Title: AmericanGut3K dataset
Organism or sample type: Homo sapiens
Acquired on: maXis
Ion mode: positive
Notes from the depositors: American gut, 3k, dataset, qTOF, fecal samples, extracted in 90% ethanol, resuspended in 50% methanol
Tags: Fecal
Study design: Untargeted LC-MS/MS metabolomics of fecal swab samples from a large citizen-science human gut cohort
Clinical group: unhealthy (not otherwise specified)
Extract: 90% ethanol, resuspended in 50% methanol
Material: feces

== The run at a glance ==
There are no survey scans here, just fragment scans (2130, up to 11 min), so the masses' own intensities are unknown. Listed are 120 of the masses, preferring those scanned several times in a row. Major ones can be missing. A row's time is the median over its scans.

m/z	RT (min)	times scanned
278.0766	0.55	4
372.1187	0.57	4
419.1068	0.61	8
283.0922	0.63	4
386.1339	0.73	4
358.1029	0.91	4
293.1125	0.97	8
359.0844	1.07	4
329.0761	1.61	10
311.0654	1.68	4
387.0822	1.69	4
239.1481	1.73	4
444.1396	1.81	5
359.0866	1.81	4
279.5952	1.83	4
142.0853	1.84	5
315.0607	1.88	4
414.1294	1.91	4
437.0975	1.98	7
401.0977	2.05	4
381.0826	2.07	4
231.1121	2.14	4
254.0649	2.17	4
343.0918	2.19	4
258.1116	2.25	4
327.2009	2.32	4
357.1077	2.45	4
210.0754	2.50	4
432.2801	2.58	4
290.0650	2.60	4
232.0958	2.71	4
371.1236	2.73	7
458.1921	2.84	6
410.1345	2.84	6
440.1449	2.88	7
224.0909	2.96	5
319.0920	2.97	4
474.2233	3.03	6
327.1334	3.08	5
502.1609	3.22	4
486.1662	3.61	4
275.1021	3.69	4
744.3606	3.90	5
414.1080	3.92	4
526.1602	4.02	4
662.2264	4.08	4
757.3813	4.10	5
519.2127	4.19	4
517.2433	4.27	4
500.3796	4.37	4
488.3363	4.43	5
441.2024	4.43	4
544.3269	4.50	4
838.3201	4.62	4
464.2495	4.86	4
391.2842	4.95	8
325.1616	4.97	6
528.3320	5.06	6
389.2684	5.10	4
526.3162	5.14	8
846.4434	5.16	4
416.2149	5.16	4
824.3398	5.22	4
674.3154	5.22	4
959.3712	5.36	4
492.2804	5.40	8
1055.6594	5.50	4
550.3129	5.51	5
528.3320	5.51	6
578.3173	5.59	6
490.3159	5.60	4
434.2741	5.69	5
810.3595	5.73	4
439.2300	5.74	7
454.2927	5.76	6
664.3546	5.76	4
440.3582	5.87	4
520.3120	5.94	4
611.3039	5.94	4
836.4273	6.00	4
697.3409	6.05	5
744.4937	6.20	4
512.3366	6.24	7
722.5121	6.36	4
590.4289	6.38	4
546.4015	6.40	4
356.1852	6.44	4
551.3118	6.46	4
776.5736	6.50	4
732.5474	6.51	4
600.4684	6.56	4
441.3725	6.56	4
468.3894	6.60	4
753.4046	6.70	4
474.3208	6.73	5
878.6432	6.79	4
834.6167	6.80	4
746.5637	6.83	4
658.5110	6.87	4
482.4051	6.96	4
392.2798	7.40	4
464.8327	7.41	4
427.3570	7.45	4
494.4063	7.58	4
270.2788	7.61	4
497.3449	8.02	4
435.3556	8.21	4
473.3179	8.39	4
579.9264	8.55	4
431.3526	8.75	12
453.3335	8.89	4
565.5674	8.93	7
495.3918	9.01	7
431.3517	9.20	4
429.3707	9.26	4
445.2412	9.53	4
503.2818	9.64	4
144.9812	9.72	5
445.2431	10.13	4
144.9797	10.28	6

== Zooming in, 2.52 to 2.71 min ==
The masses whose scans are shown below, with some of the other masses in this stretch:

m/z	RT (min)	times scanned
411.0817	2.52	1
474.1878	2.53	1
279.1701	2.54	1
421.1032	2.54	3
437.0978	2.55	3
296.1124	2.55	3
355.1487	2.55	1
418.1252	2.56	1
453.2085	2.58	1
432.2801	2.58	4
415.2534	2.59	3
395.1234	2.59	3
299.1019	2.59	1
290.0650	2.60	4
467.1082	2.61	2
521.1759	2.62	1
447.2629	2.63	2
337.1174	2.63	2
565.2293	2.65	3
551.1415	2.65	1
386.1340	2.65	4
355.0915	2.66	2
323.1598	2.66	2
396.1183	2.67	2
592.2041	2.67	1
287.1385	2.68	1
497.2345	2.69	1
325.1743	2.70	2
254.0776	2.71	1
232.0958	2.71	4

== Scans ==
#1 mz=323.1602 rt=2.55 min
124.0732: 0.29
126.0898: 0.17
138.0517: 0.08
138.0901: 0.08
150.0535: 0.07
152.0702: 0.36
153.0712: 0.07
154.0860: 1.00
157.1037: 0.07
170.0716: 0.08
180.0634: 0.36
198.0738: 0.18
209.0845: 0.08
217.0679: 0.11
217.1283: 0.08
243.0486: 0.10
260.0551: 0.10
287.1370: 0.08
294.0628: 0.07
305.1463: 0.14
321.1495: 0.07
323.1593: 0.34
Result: Ion formula probably C16H23N2O5+. This scan alone may not settle the call. Confidence 0.79.
Annotated peaks: 138.0901 = C8H12NO+ (C8H11NO4 lost); 152.0702 = C8H10NO2+ (C8H13NO3 lost); 154.0860 = C8H12NO2+ (C8H11NO3 lost); 287.1370 = C16H19N2O3+ (2 H2O lost); 323.1593 = precursor

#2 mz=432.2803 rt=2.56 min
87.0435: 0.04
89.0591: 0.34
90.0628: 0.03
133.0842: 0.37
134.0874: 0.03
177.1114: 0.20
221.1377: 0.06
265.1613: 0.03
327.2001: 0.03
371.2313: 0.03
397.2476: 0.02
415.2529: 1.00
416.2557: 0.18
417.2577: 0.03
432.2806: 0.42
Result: [M+NH4]+ of C18H38O10, probably Nonaethylene glycol, OCCOCCOCCOCCOCCOCCOCCOCCOCCO. Confidence 0.87.
Structure candidates for C18H38O10 [M+NH4]+, most likely first: Nonaethylene glycol, OCCOCCOCCOCCOCCOCCOCCOCCOCCO 0.87; something else 0.13
Annotated peaks: 89.0591 = C4H9O2+; 177.1114 = C8H17O4+; 221.1377 = C10H21O5+; 415.2529 = C18H39O10+ (NH3 lost); 432.2806 = precursor

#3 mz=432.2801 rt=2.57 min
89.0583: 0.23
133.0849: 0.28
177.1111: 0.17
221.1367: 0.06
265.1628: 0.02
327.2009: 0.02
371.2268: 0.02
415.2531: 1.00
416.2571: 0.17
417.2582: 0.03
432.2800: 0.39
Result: [M+NH4]+ of C18H38O10, probably Nonaethylene glycol, OCCOCCOCCOCCOCCOCCOCCOCCOCCO. Confidence 0.87.
Structure candidates for C18H38O10 [M+NH4]+, most likely first: Nonaethylene glycol, OCCOCCOCCOCCOCCOCCOCCOCCOCCO 0.87; something else 0.13
Annotated peaks: 133.0849 = C6H13O3+; 177.1111 = C8H17O4+; 221.1367 = C10H21O5+; 415.2531 = C18H39O10+ (NH3 lost); 432.2800 = precursor

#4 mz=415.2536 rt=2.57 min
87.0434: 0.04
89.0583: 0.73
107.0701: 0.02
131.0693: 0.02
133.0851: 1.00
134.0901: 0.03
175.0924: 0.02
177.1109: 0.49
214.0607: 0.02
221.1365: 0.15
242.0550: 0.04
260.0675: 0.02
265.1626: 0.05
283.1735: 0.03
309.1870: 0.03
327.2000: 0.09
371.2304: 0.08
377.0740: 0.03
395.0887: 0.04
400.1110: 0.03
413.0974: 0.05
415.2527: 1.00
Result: Elutes with scan 2, and together they fit one molecule, C18H38O10, as [M+NH4]+ there and [M+H]+ here. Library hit: Nonaethylene glycol; C18H38O10; [M+H]+; OCCOCCOCCOCCOCCOCCOCCOCCOCCO.
Annotated peaks: 87.0434 = C4H7O2+; 107.0701 = C4H11O3+; 131.0693 = C6H11O3+; 133.0851 = C6H13O3+; 177.1109 = C8H17O4+; 221.1365 = C10H21O5+ (C8H18O5 lost); 265.1626 = C12H25O6+ (C6H14O4 lost); 283.1735 = C12H27O7+ (C6H12O3 lost); 327.2000 = C14H31O8+ (C4H8O2 lost); 415.2527 = precursor

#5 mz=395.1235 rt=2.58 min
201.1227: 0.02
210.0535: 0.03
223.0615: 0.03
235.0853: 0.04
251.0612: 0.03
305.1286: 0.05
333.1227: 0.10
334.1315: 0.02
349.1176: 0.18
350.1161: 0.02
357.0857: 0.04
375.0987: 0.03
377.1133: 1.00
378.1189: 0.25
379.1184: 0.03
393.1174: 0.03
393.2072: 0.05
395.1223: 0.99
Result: Ion formula probably C21H19N2O6+. Confidence 0.80.
Annotated peaks: 305.1286 = C19H17N2O2+ (C2H2O4 lost); 333.1227 = C20H17N2O3+ (CH2O3 lost); 349.1176 = C20H17N2O4+ (CH2O2 lost); 377.1133 = C21H17N2O5+ (H2O lost); 395.1223 = precursor

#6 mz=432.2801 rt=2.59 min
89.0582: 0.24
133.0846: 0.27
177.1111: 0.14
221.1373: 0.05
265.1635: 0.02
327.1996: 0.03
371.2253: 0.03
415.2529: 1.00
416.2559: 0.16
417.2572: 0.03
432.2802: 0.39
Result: [M+NH4]+ of C18H38O10, probably Nonaethylene glycol, OCCOCCOCCOCCOCCOCCOCCOCCOCCO. Confidence 0.87.
Structure candidates for C18H38O10 [M+NH4]+, most likely first: Nonaethylene glycol, OCCOCCOCCOCCOCCOCCOCCOCCOCCO 0.87; something else 0.13
Annotated peaks: 133.0846 = C6H13O3+; 177.1111 = C8H17O4+; 221.1373 = C10H21O5+; 415.2529 = C18H39O10+ (NH3 lost); 432.2802 = precursor

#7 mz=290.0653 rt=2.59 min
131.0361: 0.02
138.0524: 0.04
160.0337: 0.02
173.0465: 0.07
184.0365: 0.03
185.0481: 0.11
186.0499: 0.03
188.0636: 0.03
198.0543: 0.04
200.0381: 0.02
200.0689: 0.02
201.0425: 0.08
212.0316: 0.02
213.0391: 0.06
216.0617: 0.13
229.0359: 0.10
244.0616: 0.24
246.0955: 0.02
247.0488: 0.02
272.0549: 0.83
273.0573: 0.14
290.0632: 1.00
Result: Ion C14H12NO6+, likely [M+H]+ of C14H11NO6; structure open. Confidence 0.90.
Annotated peaks: 198.0543 = C12H8NO2+ (C2H4O4 lost); 213.0391 = C9H9O6+ (C5H3N lost); 229.0359 = C12H7NO4+•; 272.0549 = C14H10NO5+ (H2O lost); 290.0632 = precursor

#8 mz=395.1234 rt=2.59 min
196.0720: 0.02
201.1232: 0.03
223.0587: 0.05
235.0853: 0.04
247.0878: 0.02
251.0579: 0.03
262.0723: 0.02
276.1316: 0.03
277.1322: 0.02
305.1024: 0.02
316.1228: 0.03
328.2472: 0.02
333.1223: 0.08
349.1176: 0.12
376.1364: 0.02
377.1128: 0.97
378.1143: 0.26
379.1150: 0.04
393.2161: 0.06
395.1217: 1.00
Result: Ion formula probably C21H19N2O6+. Confidence 0.80.
Annotated peaks: 223.0587 = C11H11O5+ (C10H8N2O lost); 235.0853 = C15H11N2O+ (C6H8O5 lost); 333.1223 = C20H17N2O3+ (CH2O3 lost); 349.1176 = C20H17N2O4+ (CH2O2 lost); 377.1128 = C21H17N2O5+ (H2O lost); 395.1217 = precursor

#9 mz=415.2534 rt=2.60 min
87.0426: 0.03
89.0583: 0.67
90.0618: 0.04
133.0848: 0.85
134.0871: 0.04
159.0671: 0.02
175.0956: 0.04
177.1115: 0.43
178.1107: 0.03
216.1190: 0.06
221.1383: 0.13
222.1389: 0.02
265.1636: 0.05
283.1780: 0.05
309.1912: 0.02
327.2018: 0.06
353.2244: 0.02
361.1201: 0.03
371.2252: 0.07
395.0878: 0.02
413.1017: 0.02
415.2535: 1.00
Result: Comes out with scan 2, and the two masses fit one molecule, C18H38O10, as [M+NH4]+ there and [M+H]+ here. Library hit: Nonaethylene glycol; C18H38O10; [M+H]+; OCCOCCOCCOCCOCCOCCOCCOCCOCCO.
Annotated peaks: 133.0848 = C6H13O3+; 175.0956 = C8H15O4+; 177.1115 = C8H17O4+; 221.1383 = C10H21O5+ (C8H18O5 lost); 265.1636 = C12H25O6+ (C6H14O4 lost); 309.1912 = C14H29O7+ (C4H10O3 lost); 327.2018 = C14H31O8+ (C4H8O2 lost); 371.2252 = C16H35O9+ (C2H4O lost); 415.2535 = precursor

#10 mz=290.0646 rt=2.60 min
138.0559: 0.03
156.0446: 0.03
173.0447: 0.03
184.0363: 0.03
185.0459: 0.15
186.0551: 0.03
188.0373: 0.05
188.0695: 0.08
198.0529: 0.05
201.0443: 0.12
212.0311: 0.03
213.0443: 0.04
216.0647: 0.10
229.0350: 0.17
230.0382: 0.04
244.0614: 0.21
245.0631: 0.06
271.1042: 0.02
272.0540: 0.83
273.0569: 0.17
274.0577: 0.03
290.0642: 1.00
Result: Ion C14H12NO6+, likely [M+H]+ of C14H11NO6; structure open. Confidence 0.89.
Annotated peaks: 185.0459 = C11H7NO2+•; 188.0695 = C11H10NO2+ (C3H2O4 lost); 216.0647 = C12H10NO3+ (C2H2O3 lost); 229.0350 = C12H7NO4+•; 244.0614 = C13H10NO4+ (CH2O2 lost); 272.0540 = C14H10NO5+ (H2O lost); 290.0642 = precursor

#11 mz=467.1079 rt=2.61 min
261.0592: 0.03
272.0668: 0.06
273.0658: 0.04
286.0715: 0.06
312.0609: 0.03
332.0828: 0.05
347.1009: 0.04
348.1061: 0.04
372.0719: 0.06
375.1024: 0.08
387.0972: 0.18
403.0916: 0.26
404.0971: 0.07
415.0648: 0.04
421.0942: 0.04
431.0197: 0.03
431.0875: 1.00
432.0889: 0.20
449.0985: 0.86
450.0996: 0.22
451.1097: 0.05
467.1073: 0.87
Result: Precursor loses H2O to 449.0985, 2 H2O to 431.0875, CH2O2 + H2O to 403.0916. Formula candidates: C20H20FN2O10+, score 0.21. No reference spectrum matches.

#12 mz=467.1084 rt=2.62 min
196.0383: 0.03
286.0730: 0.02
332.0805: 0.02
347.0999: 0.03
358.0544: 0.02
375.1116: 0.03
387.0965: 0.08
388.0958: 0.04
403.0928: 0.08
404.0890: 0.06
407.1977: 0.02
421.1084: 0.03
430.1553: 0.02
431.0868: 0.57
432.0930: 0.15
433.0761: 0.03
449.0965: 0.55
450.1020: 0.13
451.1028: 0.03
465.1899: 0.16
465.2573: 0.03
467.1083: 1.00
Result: Precursor loses H2O to 449.0965, 2 H2O to 431.0868, CH2O2 + H2O to 403.0928. Formula candidates: C23H19N2O9+, score 0.26. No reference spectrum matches.

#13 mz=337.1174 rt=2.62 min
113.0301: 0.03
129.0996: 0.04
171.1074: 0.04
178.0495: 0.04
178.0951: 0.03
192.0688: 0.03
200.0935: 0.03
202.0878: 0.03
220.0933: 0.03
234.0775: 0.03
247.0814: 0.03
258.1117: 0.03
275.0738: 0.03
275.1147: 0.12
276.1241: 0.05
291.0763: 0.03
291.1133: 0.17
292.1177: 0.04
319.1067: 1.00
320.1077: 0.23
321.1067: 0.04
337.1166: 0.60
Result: Ion C19H17N2O4+, likely [M+H]+ of C19H16N2O4; structure open. Confidence 0.73.
Annotated peaks: 291.1133 = C18H15N2O2+ (CH2O2 lost); 319.1067 = C19H15N2O3+ (H2O lost); 337.1166 = precursor

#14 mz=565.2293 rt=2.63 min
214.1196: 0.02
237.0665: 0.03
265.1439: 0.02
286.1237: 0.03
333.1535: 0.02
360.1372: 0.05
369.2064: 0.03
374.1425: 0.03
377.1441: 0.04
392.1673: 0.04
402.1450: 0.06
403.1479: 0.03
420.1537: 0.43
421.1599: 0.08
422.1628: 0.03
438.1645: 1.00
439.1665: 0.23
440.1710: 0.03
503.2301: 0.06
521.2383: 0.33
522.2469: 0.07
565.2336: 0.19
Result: Ion C32H32F3N2O4+; neutral C32H31F3N2O4, RDBE 17; structure open.
Annotated peaks: 360.1372 = C23H19FNO2+; 402.1450 = C26H19F3N+ (C6H13NO4 lost); 521.2383 = C31H32F3N2O2+ (CO2 lost); 565.2336 = precursor

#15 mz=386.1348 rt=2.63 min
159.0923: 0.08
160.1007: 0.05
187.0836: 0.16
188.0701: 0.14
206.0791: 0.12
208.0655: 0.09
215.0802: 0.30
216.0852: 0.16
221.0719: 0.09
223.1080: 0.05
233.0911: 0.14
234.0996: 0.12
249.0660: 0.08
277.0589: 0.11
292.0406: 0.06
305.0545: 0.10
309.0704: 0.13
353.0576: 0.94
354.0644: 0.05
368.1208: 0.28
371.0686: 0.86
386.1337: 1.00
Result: Ion formula probably C19H20N3O6+.

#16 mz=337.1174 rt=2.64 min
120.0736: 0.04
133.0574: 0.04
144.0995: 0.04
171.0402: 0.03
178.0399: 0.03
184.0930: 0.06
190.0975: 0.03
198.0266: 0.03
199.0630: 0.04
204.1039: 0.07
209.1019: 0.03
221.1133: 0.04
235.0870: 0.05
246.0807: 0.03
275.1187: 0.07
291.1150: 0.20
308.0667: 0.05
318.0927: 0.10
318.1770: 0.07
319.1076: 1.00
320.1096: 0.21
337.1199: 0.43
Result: Ion C19H17N2O4+, likely [M+H]+ of C19H16N2O4; structure open. Confidence 0.76.
Annotated peaks: 235.0870 = C15H11N2O+ (C4H6O3 lost); 275.1187 = C18H15N2O+ (CH2O3 lost); 319.1076 = C19H15N2O3+ (H2O lost); 337.1199 = precursor

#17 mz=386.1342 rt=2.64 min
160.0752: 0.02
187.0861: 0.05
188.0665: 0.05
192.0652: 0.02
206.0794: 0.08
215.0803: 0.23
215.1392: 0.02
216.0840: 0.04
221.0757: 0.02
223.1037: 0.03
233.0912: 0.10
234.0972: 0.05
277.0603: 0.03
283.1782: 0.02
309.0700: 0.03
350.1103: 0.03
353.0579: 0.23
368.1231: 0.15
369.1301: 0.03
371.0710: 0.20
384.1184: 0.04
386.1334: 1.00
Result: Ion formula probably C19H20N3O6+. Confidence 0.70.
Annotated peaks: 160.0752 = C10H10NO+; 187.0861 = C11H11N2O+ (C8H9NO5 lost); 188.0665 = C6H10N3O4+ (C13H10O2 lost); 192.0652 = C10H10NO3+ (C9H10N2O3 lost); 206.0794 = C11H12NO3+ (C8H8N2O3 lost); 215.0803 = C12H11N2O2+ (C7H9NO4 lost); 221.0757 = C7H13N2O6+ (C12H7N lost); 233.0912 = C12H13N2O3+ (C7H7NO3 lost); 277.0603 = C16H9N2O3+; 368.1231 = C19H18N3O5+ (H2O lost); 369.1301 = C19H19N3O5+•; 386.1334 = precursor

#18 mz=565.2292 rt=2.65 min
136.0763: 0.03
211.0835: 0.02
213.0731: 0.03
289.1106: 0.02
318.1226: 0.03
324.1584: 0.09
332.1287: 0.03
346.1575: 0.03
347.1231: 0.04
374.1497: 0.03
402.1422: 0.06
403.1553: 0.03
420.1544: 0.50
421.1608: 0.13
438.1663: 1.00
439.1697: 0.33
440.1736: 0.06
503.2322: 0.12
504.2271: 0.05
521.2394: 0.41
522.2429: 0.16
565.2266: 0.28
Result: Level 4: C32H31F3N2O4 | [M+H]+.
Annotated peaks: 521.2394 = C31H32F3N2O2+ (CO2 lost); 565.2266 = precursor

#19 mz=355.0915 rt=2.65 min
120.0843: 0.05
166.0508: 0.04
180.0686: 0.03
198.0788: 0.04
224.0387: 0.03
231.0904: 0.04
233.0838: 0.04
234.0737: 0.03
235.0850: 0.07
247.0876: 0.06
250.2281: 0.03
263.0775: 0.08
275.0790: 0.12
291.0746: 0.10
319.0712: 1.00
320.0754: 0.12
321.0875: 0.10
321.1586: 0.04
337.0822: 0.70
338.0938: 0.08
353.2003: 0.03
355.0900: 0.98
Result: Ion C18H15N2O6+, likely [M+H]+ of C18H14N2O6; structure open. Confidence 0.77.
Structure candidates for C18H14N2O6 [M+H]+, most likely first: pyrazolofluostatin B, CC1(O)c2[nH]nc3c(O)c4c(c(c23)C(O)C1O)C(=O)c1cccc(O)c1-4 0.17; something else 0.83
Annotated peaks: 235.0850 = C15H11N2O+ (C3H4O5 lost); 247.0876 = C16H11N2O+ (C2H4O5 lost); 275.0790 = C14H13NO5+•; 291.0746 = C17H11N2O3+ (CH2O2 + H2O lost); 319.0712 = C18H11N2O4+ (2 H2O lost); 337.0822 = C18H13N2O5+ (H2O lost); 355.0900 = precursor

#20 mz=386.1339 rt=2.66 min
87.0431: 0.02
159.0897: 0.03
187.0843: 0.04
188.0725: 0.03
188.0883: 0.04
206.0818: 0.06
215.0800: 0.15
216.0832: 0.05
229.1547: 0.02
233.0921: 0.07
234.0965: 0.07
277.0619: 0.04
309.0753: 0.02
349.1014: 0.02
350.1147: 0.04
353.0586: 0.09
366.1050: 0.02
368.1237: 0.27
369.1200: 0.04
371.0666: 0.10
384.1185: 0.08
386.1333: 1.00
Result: Ion formula probably C19H20N3O6+. Confidence 0.59.
Structure candidates for C19H19N3O6 [M+H]+, most likely first: O=C(Nc1ccc(O)c(C(=O)O)c1)c1ccc(N2CCCCC2)c([N+](=O)[O-])c1 0.12; O=C(Nc1ccc(C(=O)O)c(O)c1)c1ccc(N2CCCCC2)c([N+](=O)[O-])c1 0.05; something else 0.83
Annotated peaks: 87.0431 = C4H7O2+; 206.0818 = C11H12NO3+ (C8H8N2O3 lost); 215.0800 = C12H11N2O2+ (C7H9NO4 lost); 233.0921 = C12H13N2O3+ (C7H7NO3 lost); 277.0619 = C16H9N2O3+; 309.0753 = C18H13O5+ (CH7N3O lost); 350.1147 = C19H16N3O4+ (2 H2O lost); 368.1237 = C19H18N3O5+ (H2O lost); 386.1333 = precursor

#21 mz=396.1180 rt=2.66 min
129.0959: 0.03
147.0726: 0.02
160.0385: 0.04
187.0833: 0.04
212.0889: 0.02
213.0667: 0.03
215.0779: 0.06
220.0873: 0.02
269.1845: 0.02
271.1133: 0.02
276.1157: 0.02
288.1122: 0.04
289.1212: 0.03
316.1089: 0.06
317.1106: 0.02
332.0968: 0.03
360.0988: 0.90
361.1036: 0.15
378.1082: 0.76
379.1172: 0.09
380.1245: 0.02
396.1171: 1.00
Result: Ion formula probably C20H18N3O6+. Another ion of the same compound would help confirm this. Confidence 0.75.
Annotated peaks: 160.0385 = C9H6NO2+; 316.1089 = C19H14N3O2+ (CH4O4 lost); 360.0988 = C20H14N3O4+ (2 H2O lost); 378.1082 = C20H16N3O5+ (H2O lost); 396.1171 = precursor

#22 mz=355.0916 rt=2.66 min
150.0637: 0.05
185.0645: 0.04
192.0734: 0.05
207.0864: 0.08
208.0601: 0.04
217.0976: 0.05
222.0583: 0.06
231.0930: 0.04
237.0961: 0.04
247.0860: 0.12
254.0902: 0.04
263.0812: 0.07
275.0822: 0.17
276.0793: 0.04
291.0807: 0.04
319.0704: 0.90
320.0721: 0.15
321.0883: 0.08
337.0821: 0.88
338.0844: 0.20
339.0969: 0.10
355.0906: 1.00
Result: Ion C18H15N2O6+, likely [M+H]+ of C18H14N2O6; structure open. Confidence 0.77.
Structure candidates for C18H14N2O6 [M+H]+, most likely first: pyrazolofluostatin B, CC1(O)c2[nH]nc3c(O)c4c(c(c23)C(O)C1O)C(=O)c1cccc(O)c1-4 0.17; something else 0.83
Annotated peaks: 208.0601 = C10H10NO4+ (C8H5NO2 lost); 247.0860 = C16H11N2O+ (C2H4O5 lost); 263.0812 = C16H11N2O2+ (C2H4O4 lost); 275.0822 = C17H11N2O2+ (CH4O4 lost); 319.0704 = C18H11N2O4+ (2 H2O lost); 337.0821 = C18H13N2O5+ (H2O lost); 355.0906 = precursor

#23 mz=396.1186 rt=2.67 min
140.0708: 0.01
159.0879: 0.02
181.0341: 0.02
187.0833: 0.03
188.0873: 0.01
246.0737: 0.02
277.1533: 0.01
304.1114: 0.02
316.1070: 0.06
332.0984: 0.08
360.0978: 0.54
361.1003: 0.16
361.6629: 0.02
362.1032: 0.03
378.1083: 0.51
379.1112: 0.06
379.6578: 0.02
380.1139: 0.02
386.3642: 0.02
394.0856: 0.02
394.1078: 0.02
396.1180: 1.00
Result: Ion formula probably C20H18N3O6+. Another ion of the same compound would help confirm this. Confidence 0.77.
Annotated peaks: 316.1070 = C19H14N3O2+ (CH4O4 lost); 332.0984 = C16H16N2O6+•; 360.0978 = C20H14N3O4+ (2 H2O lost); 378.1083 = C20H16N3O5+ (H2O lost); 396.1180 = precursor

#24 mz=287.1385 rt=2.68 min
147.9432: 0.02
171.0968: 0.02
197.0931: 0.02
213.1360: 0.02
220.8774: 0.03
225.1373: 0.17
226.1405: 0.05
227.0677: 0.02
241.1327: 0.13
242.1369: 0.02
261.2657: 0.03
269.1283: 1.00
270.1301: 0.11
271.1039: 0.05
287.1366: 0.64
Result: Ion C16H19N2O3+, likely [M+H]+ of C16H18N2O3; structure open. Confidence 0.99.
Structure candidates for C16H18N2O3 [M+H]+, most likely first: Pilosine, Cn1cncc1CC1COC(=O)C1C(O)c1ccccc1 0.06; Epiisopiloturine, Cn1cnc(CC2COC(=O)C2C(O)c2ccccc2)c1 0.05; something else 0.89
Annotated peaks: 225.1373 = C15H17N2+ (CH2O3 lost); 241.1327 = C15H17N2O+ (CH2O2 lost); 269.1283 = C16H17N2O2+ (H2O lost); 287.1366 = precursor

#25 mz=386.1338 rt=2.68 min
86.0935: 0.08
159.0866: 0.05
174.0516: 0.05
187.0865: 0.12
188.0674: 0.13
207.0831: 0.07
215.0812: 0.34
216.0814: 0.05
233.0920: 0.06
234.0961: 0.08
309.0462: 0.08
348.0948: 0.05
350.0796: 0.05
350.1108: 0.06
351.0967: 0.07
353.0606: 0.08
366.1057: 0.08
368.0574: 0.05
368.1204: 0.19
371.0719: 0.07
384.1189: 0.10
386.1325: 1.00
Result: Precursor loses H2O + NH3 to 351.0967, 2 H2O to 350.1108. No confident formula. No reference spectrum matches.

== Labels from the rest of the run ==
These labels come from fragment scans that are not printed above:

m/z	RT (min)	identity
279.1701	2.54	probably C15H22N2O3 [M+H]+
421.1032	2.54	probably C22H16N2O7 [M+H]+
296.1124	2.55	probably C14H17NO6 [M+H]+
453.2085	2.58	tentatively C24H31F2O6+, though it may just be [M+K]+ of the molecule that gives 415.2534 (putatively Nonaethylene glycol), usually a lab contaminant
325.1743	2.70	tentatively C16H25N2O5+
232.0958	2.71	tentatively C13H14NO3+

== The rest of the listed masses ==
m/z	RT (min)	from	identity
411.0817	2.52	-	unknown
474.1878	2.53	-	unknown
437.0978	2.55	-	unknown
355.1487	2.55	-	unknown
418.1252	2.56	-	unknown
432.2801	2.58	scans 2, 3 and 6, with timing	probably [M+NH4]+ of the molecule that gives 415.2534 (putatively Nonaethylene glycol), usually a lab contaminant
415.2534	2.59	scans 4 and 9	putatively Nonaethylene glycol, C18H38O10 [M+H]+, usually a lab contaminant
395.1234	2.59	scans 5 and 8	tentatively C21H19N2O6+
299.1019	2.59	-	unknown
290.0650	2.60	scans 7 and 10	probably C14H11NO6 [M+H]+
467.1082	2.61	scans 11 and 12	unknown
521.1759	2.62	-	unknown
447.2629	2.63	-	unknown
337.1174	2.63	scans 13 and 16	probably C19H16N2O4 [M+H]+
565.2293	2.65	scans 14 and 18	probably C32H31F3N2O4 [M+H]+
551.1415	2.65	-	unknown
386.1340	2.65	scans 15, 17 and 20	tentatively C19H20N3O6+
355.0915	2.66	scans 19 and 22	probably C18H14N2O6 [M+H]+
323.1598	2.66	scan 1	tentatively C16H23N2O5+
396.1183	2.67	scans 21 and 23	tentatively C20H18N3O6+
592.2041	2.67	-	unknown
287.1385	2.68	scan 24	probably C16H18N2O3 [M+H]+
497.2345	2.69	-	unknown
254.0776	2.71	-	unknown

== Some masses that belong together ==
- At 2.59 min, 2 masses probably come from one molecule, putatively Nonaethylene glycol (C18H38O10), usually a lab contaminant: 415.2534 [M+H]+ and 432.2801 [M+NH4]+.